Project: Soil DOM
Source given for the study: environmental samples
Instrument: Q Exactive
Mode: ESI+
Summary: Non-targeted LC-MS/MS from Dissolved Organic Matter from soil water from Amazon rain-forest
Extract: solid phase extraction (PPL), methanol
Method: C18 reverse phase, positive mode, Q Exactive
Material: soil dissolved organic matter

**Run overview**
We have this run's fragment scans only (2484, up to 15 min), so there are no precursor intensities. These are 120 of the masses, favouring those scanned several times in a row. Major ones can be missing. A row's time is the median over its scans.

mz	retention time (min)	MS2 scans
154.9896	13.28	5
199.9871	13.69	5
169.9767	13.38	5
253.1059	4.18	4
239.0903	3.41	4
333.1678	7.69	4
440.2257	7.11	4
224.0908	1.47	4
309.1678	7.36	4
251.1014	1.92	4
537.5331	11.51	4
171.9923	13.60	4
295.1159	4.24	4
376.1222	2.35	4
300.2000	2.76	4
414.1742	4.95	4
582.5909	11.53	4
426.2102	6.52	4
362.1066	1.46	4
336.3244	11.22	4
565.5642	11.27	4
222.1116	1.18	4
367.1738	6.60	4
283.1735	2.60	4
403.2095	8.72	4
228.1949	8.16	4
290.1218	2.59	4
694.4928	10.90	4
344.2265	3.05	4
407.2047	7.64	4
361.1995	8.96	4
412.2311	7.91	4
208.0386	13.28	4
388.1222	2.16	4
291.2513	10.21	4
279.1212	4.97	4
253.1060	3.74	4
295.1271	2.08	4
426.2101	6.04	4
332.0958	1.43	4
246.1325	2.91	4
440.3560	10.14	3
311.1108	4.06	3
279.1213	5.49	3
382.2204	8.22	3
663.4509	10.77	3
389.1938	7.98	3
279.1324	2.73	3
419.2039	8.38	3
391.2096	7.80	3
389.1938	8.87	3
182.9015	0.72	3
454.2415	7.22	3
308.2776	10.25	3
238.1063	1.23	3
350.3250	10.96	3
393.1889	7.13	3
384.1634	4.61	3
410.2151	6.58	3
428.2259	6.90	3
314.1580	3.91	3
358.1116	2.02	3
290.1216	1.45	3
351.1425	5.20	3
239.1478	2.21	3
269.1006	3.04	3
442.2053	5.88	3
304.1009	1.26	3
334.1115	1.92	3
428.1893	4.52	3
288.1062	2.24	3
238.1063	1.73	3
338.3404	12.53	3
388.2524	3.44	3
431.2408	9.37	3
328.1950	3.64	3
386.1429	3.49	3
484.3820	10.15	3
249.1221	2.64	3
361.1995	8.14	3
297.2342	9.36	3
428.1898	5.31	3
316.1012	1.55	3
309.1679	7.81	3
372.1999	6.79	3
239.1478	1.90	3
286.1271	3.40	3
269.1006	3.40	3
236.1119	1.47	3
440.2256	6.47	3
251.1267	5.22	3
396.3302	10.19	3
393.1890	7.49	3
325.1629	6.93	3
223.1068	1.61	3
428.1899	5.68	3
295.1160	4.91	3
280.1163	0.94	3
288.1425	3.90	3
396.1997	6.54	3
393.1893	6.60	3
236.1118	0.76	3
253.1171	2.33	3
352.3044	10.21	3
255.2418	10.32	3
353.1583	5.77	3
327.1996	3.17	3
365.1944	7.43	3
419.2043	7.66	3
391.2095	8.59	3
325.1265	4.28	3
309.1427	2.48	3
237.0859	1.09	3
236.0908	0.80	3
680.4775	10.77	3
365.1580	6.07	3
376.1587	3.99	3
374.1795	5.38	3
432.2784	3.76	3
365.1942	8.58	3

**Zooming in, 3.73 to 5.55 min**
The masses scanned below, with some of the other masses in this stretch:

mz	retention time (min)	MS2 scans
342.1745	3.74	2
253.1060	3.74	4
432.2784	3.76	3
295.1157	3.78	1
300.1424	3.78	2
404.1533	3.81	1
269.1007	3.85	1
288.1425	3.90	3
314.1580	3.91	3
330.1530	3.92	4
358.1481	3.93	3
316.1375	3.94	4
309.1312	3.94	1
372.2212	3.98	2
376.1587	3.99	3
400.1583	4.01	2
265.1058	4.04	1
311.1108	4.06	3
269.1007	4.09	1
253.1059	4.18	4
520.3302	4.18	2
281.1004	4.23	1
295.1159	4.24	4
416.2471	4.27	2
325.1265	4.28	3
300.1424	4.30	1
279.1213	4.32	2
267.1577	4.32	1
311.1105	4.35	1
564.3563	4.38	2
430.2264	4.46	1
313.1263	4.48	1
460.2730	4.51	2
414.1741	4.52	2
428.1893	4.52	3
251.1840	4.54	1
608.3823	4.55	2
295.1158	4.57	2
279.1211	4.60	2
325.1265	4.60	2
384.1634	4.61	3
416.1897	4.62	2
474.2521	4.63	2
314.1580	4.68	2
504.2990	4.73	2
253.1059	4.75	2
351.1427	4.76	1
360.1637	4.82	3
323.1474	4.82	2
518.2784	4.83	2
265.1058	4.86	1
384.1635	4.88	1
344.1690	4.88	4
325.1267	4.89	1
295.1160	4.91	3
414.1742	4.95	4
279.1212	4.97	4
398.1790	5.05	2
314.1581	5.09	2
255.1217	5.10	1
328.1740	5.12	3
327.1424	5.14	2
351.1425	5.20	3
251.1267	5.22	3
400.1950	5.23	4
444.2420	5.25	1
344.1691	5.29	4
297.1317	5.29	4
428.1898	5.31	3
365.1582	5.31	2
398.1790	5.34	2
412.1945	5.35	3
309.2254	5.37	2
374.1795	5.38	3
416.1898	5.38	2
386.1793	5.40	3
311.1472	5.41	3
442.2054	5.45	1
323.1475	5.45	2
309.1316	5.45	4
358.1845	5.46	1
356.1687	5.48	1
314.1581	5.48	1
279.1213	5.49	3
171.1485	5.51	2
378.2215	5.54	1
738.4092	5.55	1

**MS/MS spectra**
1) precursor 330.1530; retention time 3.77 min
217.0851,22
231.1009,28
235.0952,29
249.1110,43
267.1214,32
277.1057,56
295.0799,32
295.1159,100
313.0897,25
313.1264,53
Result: C15H24NO7+; most likely C15H20O7 as [M+NH4]+. No structure assigned.
Peaks: 313.1264 C15H21O7+ (loss of NH3) | 295.1159 C15H19O6+ (loss of H2O + NH3) | 277.1057 C15H17O5+ (loss of 2 H2O + NH3) | 267.1214 C14H19O5+ (loss of CH5NO2) | 249.1110 C14H17O4+ | 235.0952 C13H15O4+ | 231.1009 C14H15O3+ | 217.0851 C13H13O3+

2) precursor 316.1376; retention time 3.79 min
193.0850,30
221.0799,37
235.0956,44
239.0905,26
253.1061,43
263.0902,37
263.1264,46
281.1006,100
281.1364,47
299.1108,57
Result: C14H22NO7+; most likely C14H18O7 as [M+NH4]+. No structure assigned.
Peaks: 299.1108 C14H19O7+ (loss of NH3) | 281.1006 C14H17O6+ (loss of H2O + NH3) | 263.0902 C14H15O5+ (loss of 2 H2O + NH3) | 253.1061 C13H17O5+ (loss of CH5NO2) | 239.0905 C12H15O5+ (loss of C2H7NO2) | 235.0956 C13H15O4+ | 221.0799 C12H13O4+ | 193.0850 C11H13O3+

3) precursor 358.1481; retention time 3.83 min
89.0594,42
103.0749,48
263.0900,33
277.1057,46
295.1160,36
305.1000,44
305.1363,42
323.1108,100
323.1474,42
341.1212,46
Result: C16H24NO8+; most likely C16H20O8 as [M+NH4]+. No structure assigned.
Peaks: 341.1212 C16H21O8+ (loss of NH3) | 323.1108 C16H19O7+ (loss of H2O + NH3) | 305.1000 C16H17O6+ (loss of 2 H2O + NH3) | 295.1160 C15H19O6+ (loss of CH5NO2) | 277.1057 C15H17O5+ | 263.0900 C14H15O5+ | 103.0749 C5H11O2+ | 89.0594 C4H9O2+

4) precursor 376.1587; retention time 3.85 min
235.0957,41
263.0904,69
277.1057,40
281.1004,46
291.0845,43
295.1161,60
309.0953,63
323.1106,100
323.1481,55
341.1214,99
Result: C16H26NO9+; most likely C16H22O9 as [M+NH4]+. No structure assigned.
Peaks: 341.1214 C16H21O8+ (loss of H2O + NH3) | 323.1106 C16H19O7+ (loss of 2 H2O + NH3) | 309.0953 C15H17O7+ | 295.1161 C15H19O6+ | 291.0845 C15H15O6+ | 281.1004 C14H17O6+ | 277.1057 C15H17O5+ | 263.0904 C14H15O5+ | 235.0957 C13H15O4+

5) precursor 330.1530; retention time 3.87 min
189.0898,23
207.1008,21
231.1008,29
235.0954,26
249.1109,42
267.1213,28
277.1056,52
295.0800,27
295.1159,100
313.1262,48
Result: C15H24NO7+; most likely C15H20O7 as [M+NH4]+. No structure assigned.
Peaks: 313.1262 C15H21O7+ (loss of NH3) | 295.1159 C15H19O6+ (loss of H2O + NH3) | 277.1056 C15H17O5+ (loss of 2 H2O + NH3) | 267.1213 C14H19O5+ (loss of CH5NO2) | 249.1109 C14H17O4+ | 235.0954 C13H15O4+ | 231.1008 C14H15O3+ | 207.1008 C12H15O3+ | 189.0898 C12H13O2+

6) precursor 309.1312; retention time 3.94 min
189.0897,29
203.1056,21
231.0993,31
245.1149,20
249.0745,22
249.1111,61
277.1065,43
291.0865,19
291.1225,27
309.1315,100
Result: Reads as calcium adduct ion (CaC10H25N2O6+).

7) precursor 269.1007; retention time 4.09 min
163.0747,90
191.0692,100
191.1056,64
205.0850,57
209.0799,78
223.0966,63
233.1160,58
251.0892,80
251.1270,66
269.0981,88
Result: Neutral losses: H2O to 251.0892, CH2O2 to 223.0966, C2H4O2 to 209.0799, CH2O2 + H2O to 205.0850.

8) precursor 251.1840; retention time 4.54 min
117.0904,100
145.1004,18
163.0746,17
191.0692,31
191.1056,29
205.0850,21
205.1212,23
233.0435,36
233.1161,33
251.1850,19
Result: C12H27O5+; most likely C12H26O5 as [M+H]+. No structure assigned. Much of the strong signal is not assigned to this ion.

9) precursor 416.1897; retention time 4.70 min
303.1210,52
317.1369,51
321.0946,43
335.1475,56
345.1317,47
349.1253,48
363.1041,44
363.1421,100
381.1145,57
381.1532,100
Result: C19H30NO9+; most likely C19H26O9 as [M+NH4]+. No structure assigned.
Peaks: 381.1532 C19H25O8+ (loss of H2O + NH3) | 363.1421 C19H23O7+ (loss of 2 H2O + NH3) | 345.1317 C19H21O6+ | 335.1475 C18H23O6+ | 321.0946 C16H17O7+ | 317.1369 C18H21O5+ | 303.1210 C17H19O5+

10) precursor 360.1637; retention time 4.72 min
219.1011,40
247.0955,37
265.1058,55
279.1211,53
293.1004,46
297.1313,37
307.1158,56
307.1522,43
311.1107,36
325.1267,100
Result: C16H26NO8+; most likely C16H22O8 as [M+NH4]+. No structure assigned.
Peaks: 325.1267 C16H21O7+ (loss of H2O + NH3) | 311.1107 C15H19O7+ | 307.1158 C16H19O6+ (loss of 2 H2O + NH3) | 297.1313 C15H21O6+ (loss of CH5NO2) | 293.1004 C15H17O6+ | 279.1211 C15H19O5+ | 265.1058 C14H17O5+ | 247.0955 C14H15O4+ | 219.1011 C13H15O3+

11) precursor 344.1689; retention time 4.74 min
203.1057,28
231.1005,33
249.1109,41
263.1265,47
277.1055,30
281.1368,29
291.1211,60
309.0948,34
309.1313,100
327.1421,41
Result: C16H26NO7+; most likely C16H22O7 as [M+NH4]+. No structure assigned.
Peaks: 327.1421 C16H23O7+ (loss of NH3) | 309.1313 C16H21O6+ (loss of H2O + NH3) | 291.1211 C16H19O5+ (loss of 2 H2O + NH3) | 281.1368 C15H21O5+ (loss of CH5NO2) | 277.1055 C15H17O5+ | 263.1265 C15H19O4+ | 249.1109 C14H17O4+ | 231.1005 C14H15O3+ | 203.1057 C13H15O2+

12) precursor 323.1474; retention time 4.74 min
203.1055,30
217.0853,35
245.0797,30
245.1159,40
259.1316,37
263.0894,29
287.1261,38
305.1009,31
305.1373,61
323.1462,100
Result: Composition C17H23O6+; not identified further.
Peaks: 323.1462 precursor | 305.1373 C17H21O5+ (loss of H2O) | 287.1261 C17H19O4+ (loss of 2 H2O) | 263.0894 C14H15O5+ (loss of C3H8O) | 259.1316 C16H19O3+ (loss of CH2O2 + H2O) | 245.1159 C15H17O3+ (loss of C2H6O3) | 245.0797 C14H13O4+ | 217.0853 C13H13O3+ | 203.1055 C13H15O2+

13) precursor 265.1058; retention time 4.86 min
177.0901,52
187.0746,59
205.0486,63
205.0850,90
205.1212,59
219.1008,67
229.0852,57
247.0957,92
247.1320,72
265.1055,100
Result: Best ion formula, uncertain: C14H17O5+. This ion alone may not settle the call.
Peaks: 265.1055 precursor | 247.0957 C14H15O4+ (loss of H2O) | 229.0852 C14H13O3+ (loss of 2 H2O) | 219.1008 C13H15O3+ (loss of CH2O2) | 205.0850 C12H13O3+ (loss of C2H4O2) | 205.0486 C11H9O4+ (loss of C3H8O) | 187.0746 C12H11O2+ (loss of C2H6O3) | 177.0901 C11H13O2+ (loss of C3H4O3)

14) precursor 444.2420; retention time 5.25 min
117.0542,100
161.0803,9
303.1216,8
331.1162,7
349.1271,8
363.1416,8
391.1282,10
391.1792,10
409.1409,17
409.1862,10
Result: [M+NH4]+ of C18H34O11; a weak lead is COC(=O)COCCOCCOCCOCCOCCOCCOCC(=O)OC or something close to it.
Peaks: 161.0803 C7H13O4+ | 117.0542 C5H9O3+
Ranked candidates for C18H34O11 [M+NH4]+: COC(=O)COCCOCCOCCOCCOCCOCCOCC(=O)OC (0.34) | O=C(O)CCOCCOCCOCCOCCOCCOCCOCCC(=O)O (0.04) | none of these (0.62)

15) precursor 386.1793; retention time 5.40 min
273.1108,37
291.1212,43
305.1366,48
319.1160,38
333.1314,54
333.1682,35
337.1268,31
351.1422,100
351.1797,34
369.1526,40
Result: C18H28NO8+; most likely C18H24O8 as [M+NH4]+. No structure assigned.
Peaks: 369.1526 C18H25O8+ (loss of NH3) | 351.1422 C18H23O7+ (loss of H2O + NH3) | 337.1268 C17H21O7+ | 333.1314 C18H21O6+ (loss of 2 H2O + NH3) | 319.1160 C17H19O6+ | 305.1366 C17H21O5+ | 291.1212 C16H19O5+ | 273.1108 C16H17O4+

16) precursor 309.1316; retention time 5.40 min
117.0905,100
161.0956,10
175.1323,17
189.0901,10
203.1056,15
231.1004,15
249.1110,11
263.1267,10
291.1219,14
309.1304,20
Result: Composition C16H21O6+; not identified further.
Peaks: 309.1304 precursor | 291.1219 C16H19O5+ (loss of H2O) | 263.1267 C15H19O4+ (loss of CH2O2) | 249.1110 C14H17O4+ (loss of C2H4O2) | 231.1004 C14H15O3+ (loss of C2H6O3) | 203.1056 C13H15O2+ | 189.0901 C12H13O2+ | 161.0956 C11H13O+ | 117.0905 C6H13O2+

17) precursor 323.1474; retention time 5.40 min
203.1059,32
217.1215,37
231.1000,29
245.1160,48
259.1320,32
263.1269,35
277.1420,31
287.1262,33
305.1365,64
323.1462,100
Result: Composition C17H23O6+; not identified further.
Peaks: 323.1462 precursor | 305.1365 C17H21O5+ (loss of H2O) | 287.1262 C17H19O4+ (loss of 2 H2O) | 277.1420 C16H21O4+ (loss of CH2O2) | 263.1269 C15H19O4+ (loss of C2H4O2) | 259.1320 C16H19O3+ (loss of CH2O2 + H2O) | 245.1160 C15H17O3+ (loss of C2H6O3) | 231.1000 C14H15O3+ (loss of C3H8O3) | 217.1215 C14H17O2+ | 203.1059 C13H15O2+

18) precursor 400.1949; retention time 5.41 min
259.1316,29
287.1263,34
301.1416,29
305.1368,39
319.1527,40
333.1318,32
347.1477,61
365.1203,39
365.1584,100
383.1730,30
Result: C19H30NO8+; most likely C19H26O8 as [M+NH4]+. No structure assigned.
Peaks: 365.1584 C19H25O7+ (loss of H2O + NH3) | 347.1477 C19H23O6+ (loss of 2 H2O + NH3) | 333.1318 C18H21O6+ | 319.1527 C18H23O5+ | 305.1368 C17H21O5+ | 301.1416 C18H21O4+ | 287.1263 C17H19O4+ | 259.1316 C16H19O3+

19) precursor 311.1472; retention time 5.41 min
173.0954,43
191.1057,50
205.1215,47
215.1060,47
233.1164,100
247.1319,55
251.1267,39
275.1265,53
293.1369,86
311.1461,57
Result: Composition C16H23O6+; not identified further.
Peaks: 311.1461 precursor | 293.1369 C16H21O5+ (loss of H2O) | 275.1265 C16H19O4+ (loss of 2 H2O) | 251.1267 C14H19O4+ (loss of C2H4O2) | 247.1319 C15H19O3+ (loss of CH2O2 + H2O) | 233.1164 C14H17O3+ (loss of C2H6O3) | 215.1060 C14H15O2+ | 205.1215 C13H17O2+ | 191.1057 C12H15O2+ | 173.0954 C12H13O+

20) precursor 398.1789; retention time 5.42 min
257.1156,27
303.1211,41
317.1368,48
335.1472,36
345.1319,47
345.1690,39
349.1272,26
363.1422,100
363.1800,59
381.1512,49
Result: C19H28NO8+; most likely C19H24O8 as [M+NH4]+. No structure assigned.
Peaks: 363.1422 C19H23O7+ (loss of H2O + NH3) | 349.1272 C18H21O7+ | 345.1319 C19H21O6+ (loss of 2 H2O + NH3) | 335.1472 C18H23O6+ (loss of CH5NO2) | 317.1368 C18H21O5+ | 303.1211 C17H19O5+ | 257.1156 C16H17O3+

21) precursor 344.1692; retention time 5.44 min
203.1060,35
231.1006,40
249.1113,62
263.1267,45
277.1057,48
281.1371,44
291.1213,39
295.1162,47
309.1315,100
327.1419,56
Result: C16H26NO7+; most likely C16H22O7 as [M+NH4]+. No structure assigned.
Peaks: 327.1419 C16H23O7+ (loss of NH3) | 309.1315 C16H21O6+ (loss of H2O + NH3) | 295.1162 C15H19O6+ | 291.1213 C16H19O5+ (loss of 2 H2O + NH3) | 281.1371 C15H21O5+ (loss of CH5NO2) | 277.1057 C15H17O5+ | 263.1267 C15H19O4+ | 249.1113 C14H17O4+ | 231.1006 C14H15O3+ | 203.1060 C13H15O2+

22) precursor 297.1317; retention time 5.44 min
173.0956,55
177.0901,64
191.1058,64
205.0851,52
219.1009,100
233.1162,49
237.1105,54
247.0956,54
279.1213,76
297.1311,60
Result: Composition C15H21O6+; not identified further.
Peaks: 297.1311 precursor | 279.1213 C15H19O5+ (loss of H2O) | 247.0956 C14H15O4+ | 237.1105 C13H17O4+ (loss of C2H4O2) | 233.1162 C14H17O3+ (loss of CH2O2 + H2O) | 219.1009 C13H15O3+ (loss of C2H6O3) | 205.0851 C12H13O3+ (loss of C3H8O3) | 191.1058 C12H15O2+ | 177.0901 C11H13O2+ | 173.0956 C12H13O+

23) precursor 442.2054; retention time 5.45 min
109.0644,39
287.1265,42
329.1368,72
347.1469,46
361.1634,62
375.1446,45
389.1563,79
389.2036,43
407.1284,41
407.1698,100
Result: Composition C21H32NO9+; not identified further.
Peaks: 389.2036 C18H31NO8+• | 361.1634 C20H25O6+ | 347.1469 C19H23O6+ | 329.1368 C19H21O5+ | 109.0644 C7H9O+

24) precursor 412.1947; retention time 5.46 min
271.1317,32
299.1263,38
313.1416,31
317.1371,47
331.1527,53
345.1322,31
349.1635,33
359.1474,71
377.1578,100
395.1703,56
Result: C20H30NO8+; most likely C20H26O8 as [M+NH4]+. No structure assigned.
Peaks: 377.1578 C20H25O7+ (loss of H2O + NH3) | 359.1474 C20H23O6+ (loss of 2 H2O + NH3) | 349.1635 C19H25O6+ (loss of CH5NO2) | 345.1322 C19H21O6+ | 331.1527 C19H23O5+ | 317.1371 C18H21O5+ | 313.1416 C19H21O4+ | 299.1263 C18H19O4+ | 271.1317 C17H19O3+

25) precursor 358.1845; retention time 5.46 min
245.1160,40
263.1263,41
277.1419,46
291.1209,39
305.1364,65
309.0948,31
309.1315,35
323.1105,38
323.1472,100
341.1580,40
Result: C17H28NO7+; most likely C17H24O7 as [M+NH4]+. No structure assigned.
Peaks: 341.1580 C17H25O7+ (loss of NH3) | 323.1472 C17H23O6+ (loss of H2O + NH3) | 309.1315 C16H21O6+ | 305.1364 C17H21O5+ (loss of 2 H2O + NH3) | 291.1209 C16H19O5+ | 277.1419 C16H21O4+ | 263.1263 C15H19O4+ | 245.1160 C15H17O3+

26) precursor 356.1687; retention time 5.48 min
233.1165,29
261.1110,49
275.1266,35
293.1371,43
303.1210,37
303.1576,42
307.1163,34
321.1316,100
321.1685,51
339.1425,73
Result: C17H26NO7+; most likely C17H22O7 as [M+NH4]+. No structure assigned.
Peaks: 339.1425 C17H23O7+ (loss of NH3) | 321.1316 C17H21O6+ (loss of H2O + NH3) | 307.1163 C16H19O6+ | 303.1210 C17H19O5+ (loss of 2 H2O + NH3) | 293.1371 C16H21O5+ (loss of CH5NO2) | 275.1266 C16H19O4+ | 261.1110 C15H17O4+ | 233.1165 C14H17O3+

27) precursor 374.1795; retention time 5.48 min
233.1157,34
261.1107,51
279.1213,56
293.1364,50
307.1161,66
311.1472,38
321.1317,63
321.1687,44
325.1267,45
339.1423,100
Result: C17H28NO8+; most likely C17H24O8 as [M+NH4]+. No structure assigned.
Peaks: 339.1423 C17H23O7+ (loss of H2O + NH3) | 325.1267 C16H21O7+ | 321.1317 C17H21O6+ (loss of 2 H2O + NH3) | 311.1472 C16H23O6+ (loss of CH5NO2) | 307.1161 C16H19O6+ | 293.1364 C16H21O5+ | 279.1213 C15H19O5+ | 261.1107 C15H17O4+ | 233.1157 C14H17O3+

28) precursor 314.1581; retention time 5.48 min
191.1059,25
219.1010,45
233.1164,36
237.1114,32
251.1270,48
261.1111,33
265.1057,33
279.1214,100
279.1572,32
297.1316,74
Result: C15H24NO6+; most likely C15H20O6 as [M+NH4]+. No structure assigned.
Peaks: 297.1316 C15H21O6+ (loss of NH3) | 279.1214 C15H19O5+ (loss of H2O + NH3) | 265.1057 C14H17O5+ | 261.1111 C15H17O4+ (loss of 2 H2O + NH3) | 251.1270 C14H19O4+ (loss of CH5NO2) | 237.1114 C13H17O4+ (loss of C2H7NO2) | 233.1164 C14H17O3+ | 219.1010 C13H15O3+ | 191.1059 C12H15O2+

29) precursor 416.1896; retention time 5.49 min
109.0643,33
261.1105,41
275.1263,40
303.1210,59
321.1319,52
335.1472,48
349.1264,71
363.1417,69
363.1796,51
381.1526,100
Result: C19H30NO9+; most likely C19H26O9 as [M+NH4]+. No structure assigned.
Peaks: 381.1526 C19H25O8+ (loss of H2O + NH3) | 363.1417 C19H23O7+ (loss of 2 H2O + NH3) | 349.1264 C18H21O7+ | 335.1472 C18H23O6+ | 321.1319 C17H21O6+ | 303.1210 C17H19O5+ | 275.1263 C16H19O4+ | 109.0643 C7H9O+

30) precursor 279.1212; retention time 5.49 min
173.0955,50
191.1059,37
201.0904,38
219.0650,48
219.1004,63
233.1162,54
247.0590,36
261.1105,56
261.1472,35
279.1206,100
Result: Elutes with scan 28, and the two masses fit one molecule, C15H20O6, as [M+NH4]+ there and [M+H-H2O]+ here. The ion is then C15H19O5+.
Peaks: 279.1206 precursor | 261.1105 C15H17O4+ (loss of H2O) | 233.1162 C14H17O3+ (loss of CH2O2) | 219.1004 C13H15O3+ (loss of C2H4O2) | 219.0650 C12H11O4+ (loss of C3H8O) | 201.0904 C13H13O2+ (loss of C2H6O3) | 191.1059 C12H15O2+ (loss of C3H4O3) | 173.0955 C12H13O+

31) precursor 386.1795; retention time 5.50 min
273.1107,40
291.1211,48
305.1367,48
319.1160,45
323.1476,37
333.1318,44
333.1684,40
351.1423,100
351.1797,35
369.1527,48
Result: C18H28NO8+; most likely C18H24O8 as [M+NH4]+. No structure assigned.
Peaks: 369.1527 C18H25O8+ (loss of NH3) | 351.1423 C18H23O7+ (loss of H2O + NH3) | 333.1318 C18H21O6+ (loss of 2 H2O + NH3) | 323.1476 C17H23O6+ (loss of CH5NO2) | 319.1160 C17H19O6+ | 305.1367 C17H21O5+ | 291.1211 C16H19O5+ | 273.1107 C16H17O4+

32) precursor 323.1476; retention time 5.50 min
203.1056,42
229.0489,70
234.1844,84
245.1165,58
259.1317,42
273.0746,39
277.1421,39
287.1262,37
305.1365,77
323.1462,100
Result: C17H23O6+; most likely C17H22O6 as [M+H]+. No structure assigned.
Peaks: 323.1462 precursor | 305.1365 C17H21O5+ (loss of H2O) | 287.1262 C17H19O4+ (loss of 2 H2O) | 277.1421 C16H21O4+ (loss of CH2O2) | 259.1317 C16H19O3+ (loss of CH2O2 + H2O) | 245.1165 C15H17O3+ (loss of C2H6O3) | 203.1056 C13H15O2+

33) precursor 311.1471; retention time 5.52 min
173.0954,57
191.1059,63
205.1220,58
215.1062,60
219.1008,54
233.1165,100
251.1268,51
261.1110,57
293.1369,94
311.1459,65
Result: Composition C16H23O6+; not identified further.
Peaks: 311.1459 precursor | 293.1369 C16H21O5+ (loss of H2O) | 261.1110 C15H17O4+ | 251.1268 C14H19O4+ (loss of C2H4O2) | 233.1165 C14H17O3+ (loss of C2H6O3) | 219.1008 C13H15O3+ (loss of C3H8O3) | 215.1062 C14H15O2+ | 205.1220 C13H17O2+ | 191.1059 C12H15O2+ | 173.0954 C12H13O+

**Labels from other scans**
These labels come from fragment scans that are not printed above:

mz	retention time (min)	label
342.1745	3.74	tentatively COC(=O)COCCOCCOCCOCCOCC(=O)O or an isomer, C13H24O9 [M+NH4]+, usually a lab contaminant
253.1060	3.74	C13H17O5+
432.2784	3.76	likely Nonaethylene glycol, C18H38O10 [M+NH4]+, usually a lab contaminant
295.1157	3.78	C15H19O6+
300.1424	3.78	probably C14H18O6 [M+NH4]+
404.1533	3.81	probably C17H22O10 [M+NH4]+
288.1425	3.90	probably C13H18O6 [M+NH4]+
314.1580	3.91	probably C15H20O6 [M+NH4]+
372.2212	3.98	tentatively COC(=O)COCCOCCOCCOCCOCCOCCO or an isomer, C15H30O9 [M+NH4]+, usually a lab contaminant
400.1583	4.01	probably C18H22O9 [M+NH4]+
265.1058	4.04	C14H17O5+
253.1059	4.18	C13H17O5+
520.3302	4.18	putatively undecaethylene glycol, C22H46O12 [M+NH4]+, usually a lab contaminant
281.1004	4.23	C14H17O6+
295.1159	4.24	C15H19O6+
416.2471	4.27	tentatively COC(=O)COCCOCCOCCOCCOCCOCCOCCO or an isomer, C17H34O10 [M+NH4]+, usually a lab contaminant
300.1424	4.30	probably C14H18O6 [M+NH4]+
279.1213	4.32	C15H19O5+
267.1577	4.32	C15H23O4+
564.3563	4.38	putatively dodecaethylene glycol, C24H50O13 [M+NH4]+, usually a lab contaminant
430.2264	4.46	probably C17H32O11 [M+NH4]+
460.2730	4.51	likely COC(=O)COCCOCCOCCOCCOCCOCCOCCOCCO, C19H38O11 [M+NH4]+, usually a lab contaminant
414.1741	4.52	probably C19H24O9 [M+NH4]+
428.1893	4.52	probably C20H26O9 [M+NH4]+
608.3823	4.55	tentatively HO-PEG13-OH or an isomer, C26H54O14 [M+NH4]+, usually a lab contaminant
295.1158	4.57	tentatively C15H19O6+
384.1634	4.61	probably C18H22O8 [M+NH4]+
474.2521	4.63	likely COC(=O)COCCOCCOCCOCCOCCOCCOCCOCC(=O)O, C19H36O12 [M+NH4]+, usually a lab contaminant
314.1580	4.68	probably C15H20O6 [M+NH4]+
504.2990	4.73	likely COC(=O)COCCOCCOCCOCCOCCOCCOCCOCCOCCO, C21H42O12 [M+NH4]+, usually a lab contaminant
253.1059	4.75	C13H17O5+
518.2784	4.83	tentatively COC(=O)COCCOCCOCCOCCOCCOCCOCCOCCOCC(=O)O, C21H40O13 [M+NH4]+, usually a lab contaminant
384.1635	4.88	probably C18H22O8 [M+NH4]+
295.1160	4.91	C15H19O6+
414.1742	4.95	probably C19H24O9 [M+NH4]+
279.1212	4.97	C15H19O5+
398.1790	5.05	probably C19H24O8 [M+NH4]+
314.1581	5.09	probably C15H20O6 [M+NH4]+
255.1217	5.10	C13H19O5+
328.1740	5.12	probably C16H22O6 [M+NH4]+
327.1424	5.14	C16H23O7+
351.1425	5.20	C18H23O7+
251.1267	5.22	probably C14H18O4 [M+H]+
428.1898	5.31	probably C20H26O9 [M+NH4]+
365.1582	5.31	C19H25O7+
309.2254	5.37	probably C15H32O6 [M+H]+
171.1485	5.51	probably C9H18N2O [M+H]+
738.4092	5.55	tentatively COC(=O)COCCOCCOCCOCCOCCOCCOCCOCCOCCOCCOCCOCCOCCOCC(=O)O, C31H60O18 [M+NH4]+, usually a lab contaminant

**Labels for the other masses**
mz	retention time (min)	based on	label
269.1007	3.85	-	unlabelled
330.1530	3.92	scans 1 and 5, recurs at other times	probably C15H20O7 [M+NH4]+ (perhaps background, or a peak's tail)
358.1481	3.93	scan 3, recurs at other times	probably C16H20O8 [M+NH4]+ (perhaps background, or a peak's tail)
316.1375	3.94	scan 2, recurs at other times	probably C14H18O7 [M+NH4]+ (perhaps background, or a peak's tail)
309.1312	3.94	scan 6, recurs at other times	probably a calcium adduct ion (perhaps background, or a peak's tail)
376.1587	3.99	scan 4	probably C16H22O9 [M+NH4]+
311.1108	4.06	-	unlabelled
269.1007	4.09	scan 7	unlabelled
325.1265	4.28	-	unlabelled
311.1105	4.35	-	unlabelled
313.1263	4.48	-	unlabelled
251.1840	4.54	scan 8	probably C12H26O5 [M+H]+ (the spectrum may be mixed)
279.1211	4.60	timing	probably [M+H-H2O]+ of the molecule that gives 314.1580 (C15H20O6)
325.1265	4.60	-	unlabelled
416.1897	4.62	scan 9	probably C19H26O9 [M+NH4]+
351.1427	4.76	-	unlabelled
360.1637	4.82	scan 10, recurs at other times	probably C16H22O8 [M+NH4]+ (perhaps background, or a peak's tail)
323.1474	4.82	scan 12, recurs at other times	C17H23O6+ (perhaps background, or a peak's tail)
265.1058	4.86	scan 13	tentatively C14H17O5+
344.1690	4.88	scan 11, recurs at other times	probably C16H22O7 [M+NH4]+ (perhaps background, or a peak's tail)
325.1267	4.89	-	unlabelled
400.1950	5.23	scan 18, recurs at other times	probably C19H26O8 [M+NH4]+ (perhaps background, or a peak's tail)
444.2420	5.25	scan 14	tentatively COC(=O)COCCOCCOCCOCCOCCOCCOCC(=O)OC or an isomer, C18H34O11 [M+NH4]+, usually a lab contaminant
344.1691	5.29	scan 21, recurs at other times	probably C16H22O7 [M+NH4]+ (perhaps background, or a peak's tail)
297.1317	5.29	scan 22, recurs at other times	C15H21O6+ (perhaps background, or a peak's tail)
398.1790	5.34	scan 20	probably C19H24O8 [M+NH4]+
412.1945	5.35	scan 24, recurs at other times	probably C20H26O8 [M+NH4]+ (perhaps background, or a peak's tail)
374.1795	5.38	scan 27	probably C17H24O8 [M+NH4]+
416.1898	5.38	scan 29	probably C19H26O9 [M+NH4]+
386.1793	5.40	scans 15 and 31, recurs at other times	probably C18H24O8 [M+NH4]+ (perhaps background, or a peak's tail)
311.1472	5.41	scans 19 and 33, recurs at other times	C16H23O6+ (perhaps background, or a peak's tail)
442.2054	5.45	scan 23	C21H32NO9+
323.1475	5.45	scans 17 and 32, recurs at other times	probably C17H22O6 [M+H]+ (perhaps background, or a peak's tail)
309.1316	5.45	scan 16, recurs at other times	C16H21O6+ (perhaps background, or a peak's tail)
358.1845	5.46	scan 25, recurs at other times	probably C17H24O7 [M+NH4]+ (perhaps background, or a peak's tail)
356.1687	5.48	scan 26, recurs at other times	probably C17H22O7 [M+NH4]+ (perhaps background, or a peak's tail)
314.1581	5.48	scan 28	probably C15H20O6 [M+NH4]+
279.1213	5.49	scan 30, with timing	probably [M+H-H2O]+ of the molecule that gives 314.1581 (C15H20O6)
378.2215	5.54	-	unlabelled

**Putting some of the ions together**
- At 4.68 min, 2 masses probably come from one molecule, C15H20O6: 314.1580 [M+NH4]+ and 279.1211 [M+H-H2O]+.
- At 5.48 min, 2 masses probably come from one molecule, C15H20O6: 314.1581 [M+NH4]+ and 279.1213 [M+H-H2O]+.